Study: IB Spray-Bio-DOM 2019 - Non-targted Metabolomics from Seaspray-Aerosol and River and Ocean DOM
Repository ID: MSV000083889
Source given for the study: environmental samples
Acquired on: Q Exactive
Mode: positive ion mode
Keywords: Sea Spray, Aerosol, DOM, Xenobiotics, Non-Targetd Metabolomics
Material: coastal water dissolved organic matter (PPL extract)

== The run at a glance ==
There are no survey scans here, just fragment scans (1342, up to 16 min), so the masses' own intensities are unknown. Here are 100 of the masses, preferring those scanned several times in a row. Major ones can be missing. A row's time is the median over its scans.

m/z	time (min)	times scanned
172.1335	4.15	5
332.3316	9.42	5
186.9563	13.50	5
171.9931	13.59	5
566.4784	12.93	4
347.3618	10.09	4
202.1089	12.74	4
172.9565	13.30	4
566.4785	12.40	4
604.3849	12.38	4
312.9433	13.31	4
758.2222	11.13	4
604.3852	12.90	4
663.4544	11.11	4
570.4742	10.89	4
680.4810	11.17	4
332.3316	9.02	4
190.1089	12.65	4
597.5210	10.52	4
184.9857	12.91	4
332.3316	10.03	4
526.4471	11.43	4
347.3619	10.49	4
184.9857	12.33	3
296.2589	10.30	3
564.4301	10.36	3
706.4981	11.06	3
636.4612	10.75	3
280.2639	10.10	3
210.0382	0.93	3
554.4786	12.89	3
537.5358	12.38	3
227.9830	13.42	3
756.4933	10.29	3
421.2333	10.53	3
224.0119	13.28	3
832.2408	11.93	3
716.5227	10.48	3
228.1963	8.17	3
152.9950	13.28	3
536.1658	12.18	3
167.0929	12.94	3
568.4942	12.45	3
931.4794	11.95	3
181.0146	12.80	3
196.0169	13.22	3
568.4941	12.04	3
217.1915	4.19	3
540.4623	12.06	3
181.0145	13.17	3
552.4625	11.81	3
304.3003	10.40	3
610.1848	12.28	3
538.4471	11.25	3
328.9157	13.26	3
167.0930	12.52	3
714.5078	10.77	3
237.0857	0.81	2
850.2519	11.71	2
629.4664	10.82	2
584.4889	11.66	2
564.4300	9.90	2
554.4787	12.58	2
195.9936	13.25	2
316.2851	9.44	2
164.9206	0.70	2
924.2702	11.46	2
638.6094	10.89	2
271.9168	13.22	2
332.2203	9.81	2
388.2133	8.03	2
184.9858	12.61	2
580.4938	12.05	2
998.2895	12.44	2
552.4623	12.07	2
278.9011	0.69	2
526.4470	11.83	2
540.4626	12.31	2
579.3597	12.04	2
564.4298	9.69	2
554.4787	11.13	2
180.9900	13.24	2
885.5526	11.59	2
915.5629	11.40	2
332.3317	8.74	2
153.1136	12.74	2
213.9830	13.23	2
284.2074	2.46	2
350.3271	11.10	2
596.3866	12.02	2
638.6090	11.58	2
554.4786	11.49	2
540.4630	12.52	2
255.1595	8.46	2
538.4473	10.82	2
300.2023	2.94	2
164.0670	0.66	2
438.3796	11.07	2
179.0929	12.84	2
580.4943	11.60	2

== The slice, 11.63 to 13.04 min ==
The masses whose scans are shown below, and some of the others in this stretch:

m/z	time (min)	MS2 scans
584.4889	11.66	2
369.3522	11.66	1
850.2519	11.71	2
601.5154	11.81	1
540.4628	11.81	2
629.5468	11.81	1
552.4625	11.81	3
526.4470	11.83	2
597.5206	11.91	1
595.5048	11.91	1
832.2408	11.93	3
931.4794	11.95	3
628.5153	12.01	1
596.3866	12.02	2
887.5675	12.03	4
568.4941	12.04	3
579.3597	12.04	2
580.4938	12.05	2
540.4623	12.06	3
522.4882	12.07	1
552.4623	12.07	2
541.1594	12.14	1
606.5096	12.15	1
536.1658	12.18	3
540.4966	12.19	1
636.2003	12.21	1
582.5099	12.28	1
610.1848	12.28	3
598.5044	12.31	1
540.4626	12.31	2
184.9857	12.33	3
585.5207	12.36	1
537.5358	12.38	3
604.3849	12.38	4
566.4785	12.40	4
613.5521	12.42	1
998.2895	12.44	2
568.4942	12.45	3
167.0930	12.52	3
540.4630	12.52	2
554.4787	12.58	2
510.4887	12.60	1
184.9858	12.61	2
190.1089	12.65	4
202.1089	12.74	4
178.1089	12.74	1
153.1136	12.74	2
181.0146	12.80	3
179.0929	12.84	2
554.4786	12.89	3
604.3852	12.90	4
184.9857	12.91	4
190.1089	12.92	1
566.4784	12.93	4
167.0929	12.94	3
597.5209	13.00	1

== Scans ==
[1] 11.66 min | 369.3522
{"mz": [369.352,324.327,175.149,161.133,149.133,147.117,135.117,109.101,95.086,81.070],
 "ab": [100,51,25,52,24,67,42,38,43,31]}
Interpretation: Ion formula C27H45+; adduct and structure open. (p = 1.00). Class: Steroids and steroid derivatives.
Possible structures (probability):
- Cholesterol, CC(C)CCCC(C)C1CCC2C3CC=C4CC(O)CCC4(C)C3CCC12C as [M+H-H2O]+: 0.29
- 5-beta-cholestan-3-beta,6-beta-diol, CC(C)CCCC(C)C1CCC2C3CC(O)C4CC(O)CCC4(C)C3CCC12C as [M+H-2H2O]+: 0.10
- CC(C)CCCC(C)C1CCC2C3CCC4CC(O)CC(O)C4(C)C3CCC12C as [M+H-2H2O]+: 0.05
- 5beta-cholestane-3alpha,7alpha-diol, CC(C)CCCC(C)C1CCC2C3C(O)CC4CC(O)CCC4(C)C3CCC12C as [M+H-2H2O]+: 0.04
- 5alpha-Hydroxycholesterol, CC(C)CCCC(C)C1CCC2C3CCC4(O)CC(O)CCC4(C)C3CCC12C as [M+H-2H2O]+: 0.03
- other: 0.49
Fragment ions:
- 81.070: C6H9+
- 95.086: C7H11+
- 109.101: C8H13+
- 135.117: C10H15+
- 147.117: C11H15+
- 149.133: C11H17+
- 161.133: C12H17+
- 175.149: C13H19+ (C14H26 lost)
- 369.352: precursor

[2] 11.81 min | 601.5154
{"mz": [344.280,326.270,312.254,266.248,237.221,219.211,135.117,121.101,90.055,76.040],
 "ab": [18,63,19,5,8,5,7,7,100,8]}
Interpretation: Tentative composition C34H69N2O6+. This ion alone may not settle the call. (p = 0.83).
Fragment ions:
- 76.040: C2H6NO2+
- 90.055: C3H8NO2+
- 121.101: C9H13+
- 135.117: C10H15+
- 219.211: C16H27+
- 237.221: C16H29O+
- 266.248: C17H32NO+
- 312.254: C18H34NO3+
- 326.270: C19H36NO3+
- 344.280: C19H38NO4+

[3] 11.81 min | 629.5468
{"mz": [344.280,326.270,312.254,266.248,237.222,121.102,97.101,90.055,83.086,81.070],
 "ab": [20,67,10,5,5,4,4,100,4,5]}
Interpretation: Formula candidates: C36H73N2O6+ 0.76. Assuming C36H73N2O6+: assigned product ions: 344.280 C19H38NO4+, 326.270 C19H36NO3+, 312.254 C18H34NO3+, 266.248 C17H32NO+, 237.222 C16H29O+, 121.102 C9H13+, 90.055 C3H8NO2+, 83.086 C6H11+, 81.070 C6H9+.

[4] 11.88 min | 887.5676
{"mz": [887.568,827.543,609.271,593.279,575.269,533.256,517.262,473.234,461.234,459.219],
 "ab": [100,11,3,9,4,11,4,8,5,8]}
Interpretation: Tentative composition C55H75N4O6+. (p = 0.58). Class: Tetrapyrroles and derivatives.
Fragment ions:
- 533.256: C33H33N4O3+
- 575.269: C37H37NO5+•
- 593.279: C37H39NO6+•
- 609.271: C35H37N4O6+
- 887.568: precursor

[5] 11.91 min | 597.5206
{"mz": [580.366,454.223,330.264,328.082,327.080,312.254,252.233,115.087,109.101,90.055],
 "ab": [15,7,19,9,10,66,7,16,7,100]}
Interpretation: Ion formula C35H69N2O5+; adduct and structure open. (p = 0.94). Class: Carboxylic acids and derivatives.
Fragment ions:
- 90.055: C3H8NO2+
- 109.101: C8H13+
- 115.087: C5H11N2O+
- 252.233: C16H30NO+
- 312.254: C18H34NO3+
- 330.264: C18H36NO4+

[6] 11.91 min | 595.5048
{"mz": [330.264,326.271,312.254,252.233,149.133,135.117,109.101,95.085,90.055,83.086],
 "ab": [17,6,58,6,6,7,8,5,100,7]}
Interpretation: Tentative composition C35H67N2O5+. (p = 0.65).
Fragment ions:
- 83.086: C6H11+
- 90.055: C3H8NO2+
- 95.085: C7H11+
- 109.101: C8H13+
- 135.117: C10H15+
- 149.133: C11H17+
- 252.233: C16H30NO+
- 312.254: C18H34NO3+
- 330.264: C18H36NO4+

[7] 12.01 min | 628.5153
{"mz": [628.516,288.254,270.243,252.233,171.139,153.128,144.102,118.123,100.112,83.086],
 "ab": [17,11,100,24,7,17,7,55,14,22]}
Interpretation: Likely formula C36H69NO7 ([M+H]+, ion C36H70NO7+). (p = 0.99). Class: Fatty Acyls.
Possible structures for C36H69NO7 [M+H]+ (probability):
- CCCCCCCC(O)CC(=O)OC(CCCCCCC)CC(=O)OC(CCCCCCC)CC(=O)NC(CO)CC(C)C (in silico): 0.16
- other: 0.84
Fragment ions:
- 83.086: C6H11+
- 100.112: C6H14N+
- 118.123: C6H16NO+
- 144.102: C7H14NO2+
- 153.128: C10H17O+
- 171.139: C10H19O2+
- 252.233: C16H30NO+
- 270.243: C16H32NO2+
- 288.254: C16H34NO3+
- 628.516: precursor

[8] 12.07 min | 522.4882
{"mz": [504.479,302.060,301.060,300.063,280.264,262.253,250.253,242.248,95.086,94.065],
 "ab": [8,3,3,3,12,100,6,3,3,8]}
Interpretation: A weak lead: Cer 33:2;O2, C33H63NO3, [M+H]+. (p = 0.67).
Fragment ions:
- 94.065: C6H8N+
- 250.253: C17H32N+
- 262.253: C18H32N+
- 280.264: C18H34NO+
- 504.479: C33H62NO2+ (H2O lost)

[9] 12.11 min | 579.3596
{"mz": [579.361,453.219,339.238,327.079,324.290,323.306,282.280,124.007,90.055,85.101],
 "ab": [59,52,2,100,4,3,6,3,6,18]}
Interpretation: Likely formula C36H51O4P ([M+H]+, ion C36H52O4P+). (p = 0.94). Class: Organic phosphoric acids and derivatives.
Possible structures for C36H51O4P [M+H]+ (probability):
- bis(4-nonylphenyl) phenyl phosphate, CCCCCCCCCc1ccc(OP(=O)(Oc2ccccc2)Oc2ccc(CCCCCCCCC)cc2)cc1: 0.05
- bis(2-nonylphenyl) phenyl phosphate, CCCCCCCCCc1ccccc1OP(=O)(Oc1ccccc1)Oc1ccccc1CCCCCCCCC: 0.05
- other: 0.90
Fragment ions:
- 85.101: C6H13+
- 327.079: C18H16O4P+
- 453.219: C27H34O4P+ (C9H18 lost)
- 579.361: precursor

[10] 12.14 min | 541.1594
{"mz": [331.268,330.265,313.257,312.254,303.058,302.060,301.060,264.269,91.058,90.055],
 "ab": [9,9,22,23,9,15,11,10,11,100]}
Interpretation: Low-mass fragments fit 90.055 C3H8NO2+.

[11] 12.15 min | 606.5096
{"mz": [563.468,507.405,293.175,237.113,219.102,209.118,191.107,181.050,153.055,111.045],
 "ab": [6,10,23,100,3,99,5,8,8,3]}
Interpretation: Tentative composition C37H68NO5+. (p = 0.75).
Fragment ions:
- 153.055: C8H9O3+
- 181.050: C9H9O4+
- 191.107: C12H15O2+
- 209.118: C12H17O3+
- 237.113: C13H17O4+
- 293.175: C17H25O4+
- 507.405: C31H55O5+ (C6H13N lost)
- 563.468: C35H63O5+ (C2H5N lost)

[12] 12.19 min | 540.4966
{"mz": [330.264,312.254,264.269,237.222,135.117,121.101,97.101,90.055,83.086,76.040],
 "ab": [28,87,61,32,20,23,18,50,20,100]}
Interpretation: Low-mass fragments fit 135.117 C10H15+, 121.101 C9H13+, 97.101 C7H13+, 90.055 C3H8NO2+, 83.086 C6H11+, 76.040 C2H6NO2+.

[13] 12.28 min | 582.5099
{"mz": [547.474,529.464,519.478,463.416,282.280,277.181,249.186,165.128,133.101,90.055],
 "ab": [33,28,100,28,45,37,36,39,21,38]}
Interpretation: Ion formula C35H68NO5+; adduct and structure open. (p = 0.97).
Fragment ions:
- 133.101: C10H13+
- 165.128: C11H17O+
- 249.186: C16H25O2+
- 277.181: C17H25O3+
- 282.280: C18H36NO+
- 463.416: C30H55O3+ (C5H13NO2 lost)
- 519.478: C34H63O3+ (CH5NO2 lost)
- 529.464: C35H61O3+ (2 H2O + NH3 lost)
- 547.474: C35H63O4+ (H2O + NH3 lost)

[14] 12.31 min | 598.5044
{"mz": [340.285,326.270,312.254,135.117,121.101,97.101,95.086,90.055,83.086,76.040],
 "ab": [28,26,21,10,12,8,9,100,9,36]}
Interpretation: Likely formula C35H67NO6 ([M+H]+, ion C35H68NO6+). (p = 0.83). Class: Carboxylic acids and derivatives.
Fragment ions:
- 76.040: C2H6NO2+
- 83.086: C6H11+
- 90.055: C3H8NO2+
- 95.086: C7H11+
- 97.101: C7H13+
- 121.101: C9H13+
- 135.117: C10H15+
- 312.254: C18H34NO3+
- 326.270: C19H36NO3+
- 340.285: C20H38NO3+

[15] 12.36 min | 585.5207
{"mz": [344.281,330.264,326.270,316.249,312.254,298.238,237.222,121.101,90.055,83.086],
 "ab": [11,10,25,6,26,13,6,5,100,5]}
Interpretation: Tentatively CCCCCCCCCCCCCC(CC(=O)NCC(=O)O)OC(=O)CCCCCCCCCCCCC(C)C or a related isomer (C34H65NO5, [M+NH4]+). (p = 0.51). Class: Carboxylic acids and derivatives.
Fragment ions:
- 83.086: C6H11+
- 90.055: C3H8NO2+
- 121.101: C9H13+
- 237.222: C16H29O+
- 298.238: C17H32NO3+
- 312.254: C18H34NO3+
- 316.249: C17H34NO4+
- 326.270: C19H36NO3+
- 330.264: C18H36NO4+
- 344.281: C19H38NO4+

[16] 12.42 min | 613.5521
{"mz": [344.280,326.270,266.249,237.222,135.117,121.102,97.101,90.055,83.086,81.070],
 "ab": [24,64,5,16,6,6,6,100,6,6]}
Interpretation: Ion formula C36H73N2O5+; adduct and structure open. (p = 0.99). Class: Carboxylic acids and derivatives.
Fragment ions:
- 81.070: C6H9+
- 83.086: C6H11+
- 90.055: C3H8NO2+
- 97.101: C7H13+
- 121.102: C9H13+
- 135.117: C10H15+
- 237.222: C16H29O+
- 266.249: C17H32NO+
- 326.270: C19H36NO3+
- 344.280: C19H38NO4+

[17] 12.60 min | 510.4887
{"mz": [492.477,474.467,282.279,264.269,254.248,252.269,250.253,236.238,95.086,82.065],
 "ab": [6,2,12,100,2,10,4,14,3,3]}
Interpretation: [M+H]+ of Cer 18:1;O2/14:0, C32H63NO3 (rule-based lipid annotation). Double-bond positions are not determined.
Fragment ions:
- 236.238: C16H30N+
- 252.269: C17H34N+
- 264.269: C18H34N+
- 282.279: C18H36NO+
- 492.477: C32H62NO2+ (H2O lost)

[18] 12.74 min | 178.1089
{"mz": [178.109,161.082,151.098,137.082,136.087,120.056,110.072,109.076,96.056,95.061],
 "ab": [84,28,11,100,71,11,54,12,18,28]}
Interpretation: Ion formula C8H12N5+; adduct and structure open. (p = 1.00).
Fragment ions:
- 95.061: C5H7N2+ (C3H5N3 lost)
- 96.056: C4H6N3+ (C4H6N2 lost)
- 109.076: C6H9N2+ (C2H3N3 lost)
- 110.072: C5H8N3+ (C3H4N2 lost)
- 120.056: C6H6N3+ (C2H6N2 lost)
- 136.087: C7H10N3+ (CH2N2 lost)
- 137.082: C6H9N4+ (C2H3N lost)
- 151.098: C7H11N4+ (HCN lost)
- 161.082: C8H9N4+ (NH3 lost)
- 178.109: precursor

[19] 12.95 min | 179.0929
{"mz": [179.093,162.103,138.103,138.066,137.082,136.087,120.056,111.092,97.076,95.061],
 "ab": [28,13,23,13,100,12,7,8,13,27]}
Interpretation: Likely formula C8H10N4O ([M+H]+, ion C8H11N4O+). (p = 0.81).
Fragment ions:
- 95.061: C5H7N2+ (C3H4N2O lost)
- 97.076: C5H9N2+ (C3H2N2O lost)
- 111.092: C6H11N2+ (C2N2O lost)
- 120.056: C6H6N3+ (C2H5NO lost)
- 136.087: C7H10N3+ (HNCO lost)
- 137.082: C6H9N4+ (C2H2O lost)
- 138.066: C6H8N3O+ (C2H3N lost)
- 179.093: precursor

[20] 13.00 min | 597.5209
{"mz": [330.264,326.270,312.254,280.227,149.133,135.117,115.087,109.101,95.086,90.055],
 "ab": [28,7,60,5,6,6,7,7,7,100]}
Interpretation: Ion formula C35H69N2O5+; adduct and structure open. (p = 0.94). Class: Carboxylic acids and derivatives.
Fragment ions:
- 90.055: C3H8NO2+
- 95.086: C7H11+
- 109.101: C8H13+
- 115.087: C5H11N2O+
- 135.117: C10H15+
- 149.133: C11H17+
- 280.227: C17H30NO2+
- 312.254: C18H34NO3+
- 326.270: C19H36NO3+
- 330.264: C18H36NO4+

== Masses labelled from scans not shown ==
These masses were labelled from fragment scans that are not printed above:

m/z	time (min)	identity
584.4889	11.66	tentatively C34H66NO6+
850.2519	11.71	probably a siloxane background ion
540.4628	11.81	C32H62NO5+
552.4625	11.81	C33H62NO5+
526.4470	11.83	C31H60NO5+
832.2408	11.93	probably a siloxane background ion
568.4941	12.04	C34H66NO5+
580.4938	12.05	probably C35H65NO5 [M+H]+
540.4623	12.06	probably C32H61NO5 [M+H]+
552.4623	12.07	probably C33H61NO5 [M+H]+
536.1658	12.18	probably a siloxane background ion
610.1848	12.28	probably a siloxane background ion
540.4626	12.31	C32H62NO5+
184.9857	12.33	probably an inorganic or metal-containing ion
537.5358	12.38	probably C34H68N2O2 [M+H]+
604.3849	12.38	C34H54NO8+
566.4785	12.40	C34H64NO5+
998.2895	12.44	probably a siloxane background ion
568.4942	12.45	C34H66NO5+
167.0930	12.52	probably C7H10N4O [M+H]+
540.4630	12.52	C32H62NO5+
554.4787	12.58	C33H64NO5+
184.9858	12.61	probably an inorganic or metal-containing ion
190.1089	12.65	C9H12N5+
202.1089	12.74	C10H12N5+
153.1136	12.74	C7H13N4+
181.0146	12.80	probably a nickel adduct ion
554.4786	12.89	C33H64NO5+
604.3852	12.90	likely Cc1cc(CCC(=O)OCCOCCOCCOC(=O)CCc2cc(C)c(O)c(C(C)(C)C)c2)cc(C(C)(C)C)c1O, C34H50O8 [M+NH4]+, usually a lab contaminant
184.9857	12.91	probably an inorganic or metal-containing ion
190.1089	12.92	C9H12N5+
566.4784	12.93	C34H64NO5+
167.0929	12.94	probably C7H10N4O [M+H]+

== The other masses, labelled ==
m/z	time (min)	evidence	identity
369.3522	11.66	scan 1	C27H45+
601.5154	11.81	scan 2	tentatively C34H69N2O6+
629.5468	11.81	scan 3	unlabelled
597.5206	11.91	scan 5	C35H69N2O5+
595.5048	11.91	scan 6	tentatively C35H67N2O5+
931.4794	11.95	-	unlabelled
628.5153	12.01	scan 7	probably C36H69NO7 [M+H]+
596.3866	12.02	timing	probably [M+NH4]+ of the molecule that gives 579.3597 (C36H51O4P)
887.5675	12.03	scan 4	tentatively C55H75N4O6+
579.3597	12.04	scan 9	probably C36H51O4P [M+H]+
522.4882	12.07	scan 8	tentatively Cer 33:2;O2, C33H63NO3 [M+H]+
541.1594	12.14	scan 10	unlabelled
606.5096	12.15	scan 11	tentatively C37H68NO5+
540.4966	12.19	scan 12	unlabelled
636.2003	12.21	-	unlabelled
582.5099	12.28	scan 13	C35H68NO5+
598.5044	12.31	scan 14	probably C35H67NO6 [M+H]+
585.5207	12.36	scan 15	tentatively CCCCCCCCCCCCCC(CC(=O)NCC(=O)O)OC(=O)CCCCCCCCCCCCC(C)C or an isomer, C34H65NO5 [M+NH4]+
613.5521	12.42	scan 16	C36H73N2O5+
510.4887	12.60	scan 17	Cer 18:1;O2/14:0, C32H63NO3 [M+H]+
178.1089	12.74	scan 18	C8H12N5+
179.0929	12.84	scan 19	probably C8H10N4O [M+H]+
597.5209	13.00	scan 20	C35H69N2O5+

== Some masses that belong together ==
- At 12.04 min, 2 masses probably come from one molecule, C36H51O4P: 579.3597 [M+H]+ and 596.3866 [M+NH4]+.